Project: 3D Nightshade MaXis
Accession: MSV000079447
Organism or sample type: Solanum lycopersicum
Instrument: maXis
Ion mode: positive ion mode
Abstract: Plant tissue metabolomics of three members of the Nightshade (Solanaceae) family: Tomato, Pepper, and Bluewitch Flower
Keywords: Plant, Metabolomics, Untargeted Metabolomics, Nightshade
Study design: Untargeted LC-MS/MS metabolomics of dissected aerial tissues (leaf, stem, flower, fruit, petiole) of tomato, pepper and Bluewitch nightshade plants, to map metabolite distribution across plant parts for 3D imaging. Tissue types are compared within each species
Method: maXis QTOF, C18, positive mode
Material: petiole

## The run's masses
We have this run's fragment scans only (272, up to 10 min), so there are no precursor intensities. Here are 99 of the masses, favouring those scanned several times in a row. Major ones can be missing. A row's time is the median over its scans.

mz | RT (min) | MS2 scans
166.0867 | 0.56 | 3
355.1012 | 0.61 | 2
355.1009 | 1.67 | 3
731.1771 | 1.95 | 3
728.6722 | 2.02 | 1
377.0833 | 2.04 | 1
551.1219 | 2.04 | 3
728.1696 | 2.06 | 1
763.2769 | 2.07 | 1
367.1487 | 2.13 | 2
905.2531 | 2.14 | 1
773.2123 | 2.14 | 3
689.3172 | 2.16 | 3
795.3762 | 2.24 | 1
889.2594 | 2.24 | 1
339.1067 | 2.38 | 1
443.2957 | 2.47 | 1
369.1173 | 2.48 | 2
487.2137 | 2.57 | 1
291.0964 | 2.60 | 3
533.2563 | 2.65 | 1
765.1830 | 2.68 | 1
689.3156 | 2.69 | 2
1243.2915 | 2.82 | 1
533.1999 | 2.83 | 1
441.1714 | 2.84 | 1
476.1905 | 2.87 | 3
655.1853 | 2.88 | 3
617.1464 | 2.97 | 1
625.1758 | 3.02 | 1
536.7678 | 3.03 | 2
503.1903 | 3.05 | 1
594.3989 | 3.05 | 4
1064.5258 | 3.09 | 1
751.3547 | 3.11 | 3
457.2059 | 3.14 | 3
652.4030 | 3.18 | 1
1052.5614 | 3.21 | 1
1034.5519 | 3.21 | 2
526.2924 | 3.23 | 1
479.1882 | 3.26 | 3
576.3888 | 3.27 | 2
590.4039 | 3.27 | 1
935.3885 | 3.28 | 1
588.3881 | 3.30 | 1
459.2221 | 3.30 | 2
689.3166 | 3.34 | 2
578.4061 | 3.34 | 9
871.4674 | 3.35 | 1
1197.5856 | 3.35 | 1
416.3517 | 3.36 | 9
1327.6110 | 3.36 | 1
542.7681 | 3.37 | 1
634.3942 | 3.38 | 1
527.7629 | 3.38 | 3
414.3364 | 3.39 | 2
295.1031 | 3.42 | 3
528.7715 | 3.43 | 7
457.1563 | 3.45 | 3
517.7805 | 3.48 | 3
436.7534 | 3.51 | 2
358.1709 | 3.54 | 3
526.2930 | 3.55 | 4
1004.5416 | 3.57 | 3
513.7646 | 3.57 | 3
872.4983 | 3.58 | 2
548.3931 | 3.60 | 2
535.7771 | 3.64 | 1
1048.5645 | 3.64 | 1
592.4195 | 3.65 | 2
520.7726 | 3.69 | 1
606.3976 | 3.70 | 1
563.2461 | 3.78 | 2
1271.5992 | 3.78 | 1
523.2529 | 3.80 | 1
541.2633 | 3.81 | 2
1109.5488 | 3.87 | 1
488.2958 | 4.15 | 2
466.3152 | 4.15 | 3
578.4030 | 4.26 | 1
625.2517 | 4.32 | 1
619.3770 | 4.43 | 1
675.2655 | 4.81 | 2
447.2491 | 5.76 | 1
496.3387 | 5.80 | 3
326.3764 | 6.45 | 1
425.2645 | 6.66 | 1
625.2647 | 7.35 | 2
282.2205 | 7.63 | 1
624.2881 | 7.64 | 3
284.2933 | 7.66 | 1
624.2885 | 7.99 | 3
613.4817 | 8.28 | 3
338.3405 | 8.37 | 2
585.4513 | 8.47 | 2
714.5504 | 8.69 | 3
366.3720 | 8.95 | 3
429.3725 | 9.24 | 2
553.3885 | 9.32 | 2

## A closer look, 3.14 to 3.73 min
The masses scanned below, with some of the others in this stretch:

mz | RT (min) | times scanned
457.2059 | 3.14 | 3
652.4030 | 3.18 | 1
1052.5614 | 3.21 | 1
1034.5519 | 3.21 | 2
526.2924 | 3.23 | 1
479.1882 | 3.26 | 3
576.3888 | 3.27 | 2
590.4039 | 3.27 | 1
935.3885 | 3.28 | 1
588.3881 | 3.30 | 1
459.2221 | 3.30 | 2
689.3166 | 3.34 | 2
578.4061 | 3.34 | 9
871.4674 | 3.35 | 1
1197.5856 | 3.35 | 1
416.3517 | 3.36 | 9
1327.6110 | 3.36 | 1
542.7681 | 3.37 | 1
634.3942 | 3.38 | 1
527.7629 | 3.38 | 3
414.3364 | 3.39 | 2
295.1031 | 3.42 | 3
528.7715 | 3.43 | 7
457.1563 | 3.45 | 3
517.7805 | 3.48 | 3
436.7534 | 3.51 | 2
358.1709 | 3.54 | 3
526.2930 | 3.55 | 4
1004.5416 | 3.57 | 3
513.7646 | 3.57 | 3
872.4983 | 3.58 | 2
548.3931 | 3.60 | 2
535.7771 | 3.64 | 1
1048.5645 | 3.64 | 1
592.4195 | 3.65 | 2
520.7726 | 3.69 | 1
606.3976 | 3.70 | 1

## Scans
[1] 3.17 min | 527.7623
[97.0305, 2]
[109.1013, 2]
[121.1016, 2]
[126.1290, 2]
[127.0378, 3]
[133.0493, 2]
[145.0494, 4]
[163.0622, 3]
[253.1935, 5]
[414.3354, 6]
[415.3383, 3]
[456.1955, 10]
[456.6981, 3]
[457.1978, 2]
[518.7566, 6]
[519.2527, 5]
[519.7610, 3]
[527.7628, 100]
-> Low-mass fragments fit 126.1290 C8H16N+, 121.1016 C9H13+, 109.1013 C8H13+. Formula: undetermined. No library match.

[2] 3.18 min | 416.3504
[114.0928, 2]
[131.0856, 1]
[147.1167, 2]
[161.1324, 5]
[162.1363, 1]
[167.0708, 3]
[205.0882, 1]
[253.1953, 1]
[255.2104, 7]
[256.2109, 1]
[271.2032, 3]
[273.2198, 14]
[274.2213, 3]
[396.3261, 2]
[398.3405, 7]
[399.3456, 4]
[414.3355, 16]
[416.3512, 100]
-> The ion is C27H46NO2+. Class: Steroids and steroid derivatives. May be an in-source fragment.
Assigned peaks: 131.0856 = C10H11+; 147.1167 = C11H15+; 161.1324 = C12H17+; 255.2104 = C19H27+; 271.2032 = C19H27O+; 273.2198 = C19H29O+; 398.3405 = C27H44NO+; 416.3512 = C27H46NO2+ precursor

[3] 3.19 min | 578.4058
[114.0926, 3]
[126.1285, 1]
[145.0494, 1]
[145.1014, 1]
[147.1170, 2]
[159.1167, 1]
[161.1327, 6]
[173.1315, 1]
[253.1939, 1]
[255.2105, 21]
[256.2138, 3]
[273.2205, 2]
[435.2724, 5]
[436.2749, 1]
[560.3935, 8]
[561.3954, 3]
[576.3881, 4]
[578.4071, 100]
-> C33H56NO7+; most likely C33H55NO7 as [M+H]+. No structure assigned. Class: Steroids and steroid derivatives. A better scan would help confirm this.
Assigned peaks: 114.0926 = C6H12NO+; 126.1285 = C8H16N+; 145.0494 = C6H9O4+; 145.1014 = C11H13+; 147.1170 = C11H15+; 159.1167 = C12H15+; 161.1327 = C12H17+; 173.1315 = C13H17+; 255.2105 = C19H27+; 273.2205 = C19H29O+; 435.2724 = C25H39O6+; 560.3935 = C33H54NO6+; 578.4071 = C33H56NO7+ precursor
Candidates for C33H55NO7 [M+H]+, with the chance of each: 0.37 CC1CCC2(NC1)OC1CC3C4CCC5CC(OC6OC(CO)C(O)C(O)C6O)CCC5(C)C4CCC3(C)C1C2C; 0.04 Capsicastrine, CC1CCC(C(C)C2C(O)CC3C4CC=C5CC(OC6OC(CO)C(O)C(O)C6O)CCC5(C)C4CCC32C)NC1; 0.59 other

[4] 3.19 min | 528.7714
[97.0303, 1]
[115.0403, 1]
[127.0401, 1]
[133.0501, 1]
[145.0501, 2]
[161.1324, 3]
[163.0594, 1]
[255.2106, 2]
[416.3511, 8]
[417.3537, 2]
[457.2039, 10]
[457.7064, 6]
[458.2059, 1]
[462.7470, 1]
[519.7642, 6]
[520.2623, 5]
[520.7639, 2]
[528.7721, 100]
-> Low-mass fragments fit 161.1324 C12H17+. Formula: undetermined. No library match.

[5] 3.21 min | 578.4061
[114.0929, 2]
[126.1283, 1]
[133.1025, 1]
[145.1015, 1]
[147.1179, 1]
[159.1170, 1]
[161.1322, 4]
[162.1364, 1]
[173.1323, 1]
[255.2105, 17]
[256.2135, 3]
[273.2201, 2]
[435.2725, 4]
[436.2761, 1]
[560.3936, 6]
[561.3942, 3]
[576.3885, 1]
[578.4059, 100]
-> Likely CC1CCC2(NC1)OC1CC3C4CCC5CC(OC6OC(CO)C(O)C(O)C6O)CCC5(C)C4CCC3(C)C1C2C or a close isomer (C33H55NO7, [M+H]+). Class: Steroids and steroid derivatives.
Assigned peaks: 126.1283 = C8H16N+; 145.1015 = C11H13+; 147.1179 = C11H15+; 159.1170 = C12H15+; 161.1322 = C12H17+; 255.2105 = C19H27+; 273.2201 = C19H29O+; 435.2725 = C25H39O6+; 560.3936 = C33H54NO6+; 578.4059 = C33H56NO7+ precursor

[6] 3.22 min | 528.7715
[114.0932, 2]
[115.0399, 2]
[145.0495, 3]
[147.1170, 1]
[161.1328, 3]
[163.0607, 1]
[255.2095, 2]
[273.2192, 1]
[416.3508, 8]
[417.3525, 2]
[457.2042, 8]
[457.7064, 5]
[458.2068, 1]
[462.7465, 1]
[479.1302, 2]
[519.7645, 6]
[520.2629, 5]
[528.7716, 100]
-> Low-mass fragments fit 161.1328 C12H17+, 147.1170 C11H15+. Formula: undetermined. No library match.

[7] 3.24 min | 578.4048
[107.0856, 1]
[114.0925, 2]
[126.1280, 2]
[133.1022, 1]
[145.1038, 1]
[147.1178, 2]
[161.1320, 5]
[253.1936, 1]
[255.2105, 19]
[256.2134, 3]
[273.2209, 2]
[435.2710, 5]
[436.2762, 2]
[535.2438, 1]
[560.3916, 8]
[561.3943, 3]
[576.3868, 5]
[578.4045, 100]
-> Tentatively CC1CCC2(NC1)OC1CC3C4CCC5CC(OC6OC(CO)C(O)C(O)C6O)CCC5(C)C4CCC3(C)C1C2C or a related isomer (C33H55NO7, [M+H]+).
Assigned peaks: 107.0856 = C8H11+; 114.0925 = C6H12NO+; 126.1280 = C8H16N+; 133.1022 = C10H13+; 147.1178 = C11H15+; 161.1320 = C12H17+; 253.1936 = C19H25+; 255.2105 = C19H27+; 273.2209 = C19H29O+; 435.2710 = C25H39O6+; 560.3916 = C33H54NO6+; 578.4045 = C33H56NO7+ precursor

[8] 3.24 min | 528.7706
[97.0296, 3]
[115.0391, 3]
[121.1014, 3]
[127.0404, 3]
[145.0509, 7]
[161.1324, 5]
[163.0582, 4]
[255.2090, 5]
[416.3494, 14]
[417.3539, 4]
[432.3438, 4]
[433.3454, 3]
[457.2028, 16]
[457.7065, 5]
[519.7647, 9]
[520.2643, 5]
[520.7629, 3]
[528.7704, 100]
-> Low-mass fragments fit 161.1324 C12H17+, 121.1014 C9H13+, 115.0391 C5H7O3+, 97.0296 C5H5O2+. Formula: undetermined. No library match.

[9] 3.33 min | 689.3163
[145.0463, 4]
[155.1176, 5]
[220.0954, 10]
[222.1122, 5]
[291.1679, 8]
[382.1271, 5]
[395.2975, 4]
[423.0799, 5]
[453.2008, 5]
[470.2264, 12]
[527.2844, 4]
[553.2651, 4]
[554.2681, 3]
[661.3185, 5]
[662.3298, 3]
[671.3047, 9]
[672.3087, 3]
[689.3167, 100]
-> Precursor loses H2O to 671.3047, CO to 661.3185. Formula: undetermined. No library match.

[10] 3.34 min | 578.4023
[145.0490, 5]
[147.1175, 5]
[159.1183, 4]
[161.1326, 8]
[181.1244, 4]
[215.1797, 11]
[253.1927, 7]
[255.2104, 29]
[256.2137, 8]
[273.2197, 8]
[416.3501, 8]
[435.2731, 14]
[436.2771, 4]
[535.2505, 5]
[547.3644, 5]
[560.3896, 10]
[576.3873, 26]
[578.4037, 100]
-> Tentatively CC1CCC2(NC1)OC1CC3C4CCC5CC(OC6OC(CO)C(O)C(O)C6O)CCC5(C)C4CCC3(C)C1C2C or a related isomer (C33H55NO7, [M+H]+). Class: Steroids and steroid derivatives.
Assigned peaks: 145.0490 = C6H9O4+; 147.1175 = C11H15+; 161.1326 = C12H17+; 215.1797 = C16H23+; 255.2104 = C19H27+; 273.2197 = C19H29O+; 416.3501 = C27H46NO2+; 435.2731 = C25H39O6+; 547.3644 = C32H51O7+; 560.3896 = C33H54NO6+; 578.4037 = C33H56NO7+ precursor

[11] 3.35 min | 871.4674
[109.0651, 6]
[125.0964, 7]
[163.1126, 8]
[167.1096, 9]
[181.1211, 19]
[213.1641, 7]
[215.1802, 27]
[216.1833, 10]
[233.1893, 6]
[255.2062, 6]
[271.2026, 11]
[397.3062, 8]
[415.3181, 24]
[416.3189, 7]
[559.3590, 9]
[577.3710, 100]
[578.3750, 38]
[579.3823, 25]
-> C44H71O17+; most likely C44H70O17 as [M+H]+. No structure assigned. A better scan would help confirm this.
Assigned peaks: 109.0651 = C7H9O+; 125.0964 = C8H13O+; 163.1126 = C11H15O+; 181.1211 = C11H17O2+; 213.1641 = C16H21+; 215.1802 = C16H23+; 233.1893 = C16H25O+; 415.3181 = C27H43O3+; 559.3590 = C33H51O7+; 577.3710 = C33H53O8+
Candidates for C44H70O17 [M+H]+, with the chance of each: 0.04 CC1=C(CCC(C)COC2OC(CO)C(O)C(O)C2O)OC2CC3C4CC=C5CC(OC6OC(CO)C(OC7OCC(O)C(O)C7O)C(O)C6O)CCC5(C)C4CCC3(C)C12; 0.04 Capsicoside C3, CC1CCC2(OC1)OC1CC3C4CC=C5CC(OC6OC(CO)C(OC7OC(CO)C(O)C(OC8OCC(O)C(O)C8O)C7O)C(O)C6O)CCC5(C)C4CCC3(C)C1C2C; 0.03 CC1CCC2(OC1)OC1CC3C4CC=C5CC(OC6OC(CO)C(OC7OC(COC8OCC(O)C(O)C8O)C(O)C(O)C7O)C(O)C6O)CCC5(C)C4CCC3(C)C1C2C (in silico); 0.89 other

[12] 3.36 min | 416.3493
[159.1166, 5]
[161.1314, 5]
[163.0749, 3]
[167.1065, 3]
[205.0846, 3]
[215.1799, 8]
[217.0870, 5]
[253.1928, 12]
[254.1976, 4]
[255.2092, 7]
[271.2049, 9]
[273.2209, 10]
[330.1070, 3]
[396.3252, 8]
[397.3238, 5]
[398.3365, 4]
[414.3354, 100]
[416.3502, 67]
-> The ion is C27H46NO2+.

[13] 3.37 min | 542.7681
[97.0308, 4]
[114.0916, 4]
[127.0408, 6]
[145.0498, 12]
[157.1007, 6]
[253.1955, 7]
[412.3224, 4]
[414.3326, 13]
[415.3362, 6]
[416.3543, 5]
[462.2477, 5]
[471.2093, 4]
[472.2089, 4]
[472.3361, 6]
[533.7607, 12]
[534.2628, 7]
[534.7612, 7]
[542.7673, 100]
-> Formula: undetermined. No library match.

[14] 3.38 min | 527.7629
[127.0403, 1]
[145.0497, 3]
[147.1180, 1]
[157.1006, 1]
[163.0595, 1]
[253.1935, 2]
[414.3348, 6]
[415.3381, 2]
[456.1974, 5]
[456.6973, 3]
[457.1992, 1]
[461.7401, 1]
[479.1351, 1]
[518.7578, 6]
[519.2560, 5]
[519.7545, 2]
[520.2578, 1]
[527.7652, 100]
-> Low-mass fragments fit 147.1180 C11H15+. Formula: undetermined. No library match.

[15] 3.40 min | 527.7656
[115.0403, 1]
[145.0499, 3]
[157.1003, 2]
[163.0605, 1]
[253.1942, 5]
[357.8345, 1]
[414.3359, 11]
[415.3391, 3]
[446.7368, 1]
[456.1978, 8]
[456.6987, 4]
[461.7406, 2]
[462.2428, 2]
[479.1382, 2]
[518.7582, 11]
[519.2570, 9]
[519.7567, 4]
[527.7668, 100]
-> Formula: undetermined. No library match.

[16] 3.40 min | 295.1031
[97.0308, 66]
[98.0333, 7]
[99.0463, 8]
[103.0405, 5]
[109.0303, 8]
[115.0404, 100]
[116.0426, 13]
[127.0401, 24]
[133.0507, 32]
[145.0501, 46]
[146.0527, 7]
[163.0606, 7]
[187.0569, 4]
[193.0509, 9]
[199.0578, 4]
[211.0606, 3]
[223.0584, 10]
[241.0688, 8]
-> Best ion formula, uncertain: C11H19O9+. May be an in-source fragment.

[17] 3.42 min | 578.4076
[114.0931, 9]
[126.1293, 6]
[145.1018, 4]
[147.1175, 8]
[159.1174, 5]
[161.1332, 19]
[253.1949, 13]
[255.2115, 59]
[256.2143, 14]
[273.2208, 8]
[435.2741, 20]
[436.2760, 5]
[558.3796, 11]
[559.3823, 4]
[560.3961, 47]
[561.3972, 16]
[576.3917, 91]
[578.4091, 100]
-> C33H56NO7+; most likely C33H55NO7 as [M+H]+. No structure assigned. Class: Steroids and steroid derivatives.
Assigned peaks: 145.1018 = C11H13+; 147.1175 = C11H15+; 159.1174 = C12H15+; 161.1332 = C12H17+; 253.1949 = C19H25+; 255.2115 = C19H27+; 273.2208 = C19H29O+; 435.2741 = C25H39O6+; 560.3961 = C33H54NO6+; 578.4091 = C33H56NO7+ precursor
Candidates for C33H55NO7 [M+H]+, with the chance of each: 0.47 CC1CCC2(NC1)OC1CC3C4CCC5CC(OC6OC(CO)C(O)C(O)C6O)CCC5(C)C4CCC3(C)C1C2C; 0.19 Capsicastrine, CC1CCC(C(C)C2C(O)CC3C4CC=C5CC(OC6OC(CO)C(O)C(O)C6O)CCC5(C)C4CCC32C)NC1; 0.34 other

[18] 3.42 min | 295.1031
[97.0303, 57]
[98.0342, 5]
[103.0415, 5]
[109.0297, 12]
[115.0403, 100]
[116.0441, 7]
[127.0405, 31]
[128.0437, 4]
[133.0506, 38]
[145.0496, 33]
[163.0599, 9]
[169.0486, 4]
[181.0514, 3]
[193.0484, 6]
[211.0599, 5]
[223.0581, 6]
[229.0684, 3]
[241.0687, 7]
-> Best ion formula, uncertain: C11H19O9+. May be an in-source fragment.

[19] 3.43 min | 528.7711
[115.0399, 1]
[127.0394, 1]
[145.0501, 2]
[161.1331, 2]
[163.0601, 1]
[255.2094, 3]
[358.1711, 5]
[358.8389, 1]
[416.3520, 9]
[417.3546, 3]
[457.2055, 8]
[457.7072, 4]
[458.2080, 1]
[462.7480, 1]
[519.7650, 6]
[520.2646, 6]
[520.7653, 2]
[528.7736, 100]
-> Low-mass fragments fit 161.1331 C12H17+. Formula: undetermined. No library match.

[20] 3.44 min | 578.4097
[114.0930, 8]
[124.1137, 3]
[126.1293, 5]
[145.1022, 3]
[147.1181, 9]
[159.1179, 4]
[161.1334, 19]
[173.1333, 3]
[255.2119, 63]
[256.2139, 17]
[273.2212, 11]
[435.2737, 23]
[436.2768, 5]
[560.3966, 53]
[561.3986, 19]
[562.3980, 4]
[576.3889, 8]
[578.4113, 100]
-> Precursor loses H2O to 560.3966. Low-mass fragments fit 161.1334 C12H17+, 159.1179 C12H15+, 145.1022 C11H13+. Formula: undetermined. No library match.

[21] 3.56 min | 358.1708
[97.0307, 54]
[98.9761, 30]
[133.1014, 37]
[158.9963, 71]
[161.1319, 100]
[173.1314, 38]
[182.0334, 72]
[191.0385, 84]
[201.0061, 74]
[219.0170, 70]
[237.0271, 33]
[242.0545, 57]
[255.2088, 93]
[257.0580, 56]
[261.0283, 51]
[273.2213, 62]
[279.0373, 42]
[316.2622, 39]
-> Low-mass fragments fit 133.1014 C10H13+. Formula: undetermined. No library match.

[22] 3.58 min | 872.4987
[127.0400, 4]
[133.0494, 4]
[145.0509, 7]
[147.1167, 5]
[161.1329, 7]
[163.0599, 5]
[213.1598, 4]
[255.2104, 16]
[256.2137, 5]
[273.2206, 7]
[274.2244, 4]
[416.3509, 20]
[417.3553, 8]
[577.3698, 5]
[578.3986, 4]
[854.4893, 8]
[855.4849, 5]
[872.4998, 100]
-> C44H74NO16+; most likely C44H73NO16 as [M+H]+. No structure assigned. Class: Steroids and steroid derivatives.
Assigned peaks: 127.0400 = C6H7O3+; 133.0494 = C5H9O4+; 147.1167 = C11H15+; 161.1329 = C12H17+; 163.0599 = C6H11O5+; 255.2104 = C19H27+; 273.2206 = C19H29O+; 416.3509 = C27H46NO2+; 577.3698 = C33H53O8+; 854.4893 = C44H72NO15+; 872.4998 = C44H74NO16+ precursor
Candidates for C44H73NO16 [M+H]+, with the chance of each: 0.07 CC1CCC2(NC1)OC1CC3C4CCC5CC(OC6OC(CO)C(OC7OC(CO)C(O)C(O)C7OC7OCC(O)C(O)C7O)C(O)C6O)CCC5(C)C4CCC3(C)C1C2C; 0.03 CC1CCC2(NC1)OC1CC3C4CCC5CC(OC6OC(CO)C(O)C(OC7OCC(O)C(O)C7O)C6OC6OC(CO)C(O)C(O)C6O)CCC5(C)C4CCC3(C)C1C2C (in silico); 0.90 other

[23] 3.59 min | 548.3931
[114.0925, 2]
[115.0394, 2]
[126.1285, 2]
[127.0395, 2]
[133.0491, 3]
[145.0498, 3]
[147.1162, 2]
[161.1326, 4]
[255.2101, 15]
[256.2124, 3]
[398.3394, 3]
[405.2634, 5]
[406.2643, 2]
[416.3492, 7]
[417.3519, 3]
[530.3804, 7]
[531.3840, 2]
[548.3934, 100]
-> C32H54NO6+; most likely C32H53NO6 as [M+H]+. No structure assigned. Class: Steroids and steroid derivatives.
Assigned peaks: 114.0925 = C6H12NO+; 115.0394 = C5H7O3+; 126.1285 = C8H16N+; 127.0395 = C6H7O3+; 133.0491 = C5H9O4+; 145.0498 = C6H9O4+; 147.1162 = C11H15+; 161.1326 = C12H17+; 255.2101 = C19H27+; 398.3394 = C27H44NO+; 405.2634 = C24H37O5+; 530.3804 = C32H52NO5+; 548.3934 = C32H54NO6+ precursor
Candidates for C32H53NO6 [M+H]+, with the chance of each: 0.17 CC1CCC2(NC1)OC1CC3C4CCC5CC(OC6OCC(O)C(O)C6O)CCC5(C)C4CCC3(C)C1C2C (in silico); 0.83 other

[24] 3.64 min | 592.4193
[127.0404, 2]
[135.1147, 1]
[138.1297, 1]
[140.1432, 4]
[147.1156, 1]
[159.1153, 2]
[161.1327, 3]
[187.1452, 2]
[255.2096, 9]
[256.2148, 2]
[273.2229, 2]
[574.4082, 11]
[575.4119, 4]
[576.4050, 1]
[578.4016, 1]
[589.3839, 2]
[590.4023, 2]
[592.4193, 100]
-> C34H58NO7+; most likely C34H57NO7 as [M+H]+. No structure assigned. Class: Steroids and steroid derivatives.
Assigned peaks: 140.1432 = C9H18N+; 147.1156 = C11H15+; 161.1327 = C12H17+; 255.2096 = C19H27+; 273.2229 = C19H29O+; 574.4082 = C34H56NO6+; 578.4016 = C33H56NO7+; 592.4193 = C34H58NO7+ precursor
Candidates for C34H57NO7 [M+H]+, with the chance of each: 0.18 CC1CCC2(OC3CC4C5CCC6CC(OC7OC(CO)C(O)C(O)C7O)CCC6(C)C5CCC4(C)C3C2C)N(C)C1 (in silico); 0.82 other

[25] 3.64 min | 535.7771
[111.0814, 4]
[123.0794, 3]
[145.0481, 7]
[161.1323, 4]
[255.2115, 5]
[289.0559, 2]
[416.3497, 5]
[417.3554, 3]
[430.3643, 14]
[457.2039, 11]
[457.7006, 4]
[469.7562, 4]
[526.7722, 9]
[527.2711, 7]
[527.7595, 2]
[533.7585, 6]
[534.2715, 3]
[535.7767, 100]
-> Low-mass fragments fit 161.1323 C12H17+, 111.0814 C7H11O+. Formula: undetermined. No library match.

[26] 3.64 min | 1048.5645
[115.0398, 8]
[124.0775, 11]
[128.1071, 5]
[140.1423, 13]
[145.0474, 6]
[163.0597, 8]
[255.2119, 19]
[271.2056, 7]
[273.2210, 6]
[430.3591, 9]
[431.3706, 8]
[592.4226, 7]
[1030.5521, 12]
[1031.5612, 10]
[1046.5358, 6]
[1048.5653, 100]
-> Best ion formula, uncertain: C51H86NO21+. Class: Steroids and steroid derivatives.
Assigned peaks: 115.0398 = C5H7O3+; 128.1071 = C7H14NO+; 140.1423 = C9H18N+; 163.0597 = C6H11O5+; 255.2119 = C19H27+; 271.2056 = C19H27O+; 273.2210 = C19H29O+; 592.4226 = C34H58NO7+; 1030.5521 = C51H84NO20+; 1048.5653 = C51H86NO21+ precursor

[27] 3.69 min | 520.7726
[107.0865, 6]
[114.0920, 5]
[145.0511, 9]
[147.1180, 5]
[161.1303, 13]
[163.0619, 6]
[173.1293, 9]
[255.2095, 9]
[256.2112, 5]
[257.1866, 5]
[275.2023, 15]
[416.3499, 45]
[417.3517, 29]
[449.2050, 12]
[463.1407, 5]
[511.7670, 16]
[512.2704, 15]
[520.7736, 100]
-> Low-mass fragments fit 147.1180 C11H15+, 114.0920 C6H12NO+, 107.0865 C8H11+. Formula: undetermined. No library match.

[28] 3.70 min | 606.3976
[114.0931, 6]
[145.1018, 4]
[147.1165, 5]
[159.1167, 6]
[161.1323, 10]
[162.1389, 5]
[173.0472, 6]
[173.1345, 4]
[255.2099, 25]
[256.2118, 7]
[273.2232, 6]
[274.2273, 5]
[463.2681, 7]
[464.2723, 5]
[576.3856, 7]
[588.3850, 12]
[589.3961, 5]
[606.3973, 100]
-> C34H56NO8+; most likely C34H55NO8 as [M+H]+. No structure assigned. Class: Steroids and steroid derivatives.
Assigned peaks: 145.1018 = C11H13+; 147.1165 = C11H15+; 159.1167 = C12H15+; 161.1323 = C12H17+; 255.2099 = C19H27+; 273.2232 = C19H29O+; 463.2681 = C26H39O7+; 576.3856 = C33H54NO7+; 588.3850 = C34H54NO7+; 606.3973 = C34H56NO8+ precursor
Candidates for C34H55NO8 [M+H]+, with the chance of each: 0.13 COC(=O)C1OC(OC2CCC3(C)C(CCC4C3CCC3(C)C4CC4OC5(CCC(C)CN5)C(C)C43)C2)C(O)C(O)C1O (in silico); 0.87 other

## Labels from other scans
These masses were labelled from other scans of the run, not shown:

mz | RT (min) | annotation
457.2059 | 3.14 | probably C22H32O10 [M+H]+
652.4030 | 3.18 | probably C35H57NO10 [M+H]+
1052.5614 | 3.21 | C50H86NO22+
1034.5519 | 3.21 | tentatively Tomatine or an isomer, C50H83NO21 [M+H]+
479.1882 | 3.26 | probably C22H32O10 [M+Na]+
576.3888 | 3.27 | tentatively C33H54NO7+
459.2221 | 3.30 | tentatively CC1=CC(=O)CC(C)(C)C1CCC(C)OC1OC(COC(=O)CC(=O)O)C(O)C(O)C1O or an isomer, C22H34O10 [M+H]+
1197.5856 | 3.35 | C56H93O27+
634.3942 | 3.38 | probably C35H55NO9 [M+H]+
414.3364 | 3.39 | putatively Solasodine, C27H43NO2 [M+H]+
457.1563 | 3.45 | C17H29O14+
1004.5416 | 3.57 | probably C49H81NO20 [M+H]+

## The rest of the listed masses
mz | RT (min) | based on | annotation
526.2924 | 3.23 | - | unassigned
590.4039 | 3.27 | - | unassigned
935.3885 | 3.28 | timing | probably [2M+Na]+ of the molecule that gives 479.1882 (C22H32O10)
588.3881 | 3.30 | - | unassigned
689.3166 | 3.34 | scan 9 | unassigned
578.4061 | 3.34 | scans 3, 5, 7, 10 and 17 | likely CC1CCC2(NC1)OC1CC3C4CCC5CC(OC6OC(CO)C(O)C(O)C6O)CCC5(C)C4CCC3(C)C1C2C or an isomer, C33H55NO7 [M+H]+
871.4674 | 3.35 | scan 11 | probably C44H70O17 [M+H]+
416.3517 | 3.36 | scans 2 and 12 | C27H46NO2+
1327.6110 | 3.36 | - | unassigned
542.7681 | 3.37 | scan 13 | unassigned
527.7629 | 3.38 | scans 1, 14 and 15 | unassigned
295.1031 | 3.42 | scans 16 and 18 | tentatively C11H19O9+
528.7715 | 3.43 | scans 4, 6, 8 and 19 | unassigned
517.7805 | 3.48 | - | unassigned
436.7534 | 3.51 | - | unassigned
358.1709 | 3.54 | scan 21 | unassigned
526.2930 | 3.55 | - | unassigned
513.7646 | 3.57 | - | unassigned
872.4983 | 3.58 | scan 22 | probably C44H73NO16 [M+H]+
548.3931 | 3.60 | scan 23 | probably C32H53NO6 [M+H]+
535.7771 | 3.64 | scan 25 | unassigned
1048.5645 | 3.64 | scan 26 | tentatively C51H86NO21+
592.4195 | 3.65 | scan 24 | probably C34H57NO7 [M+H]+
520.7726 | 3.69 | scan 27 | unassigned
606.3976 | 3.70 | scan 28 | probably C34H55NO8 [M+H]+

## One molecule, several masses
- At 3.26 min, 2 masses probably come from one molecule, C22H32O10: 479.1882 [M+Na]+ and 935.3885 [2M+Na]+.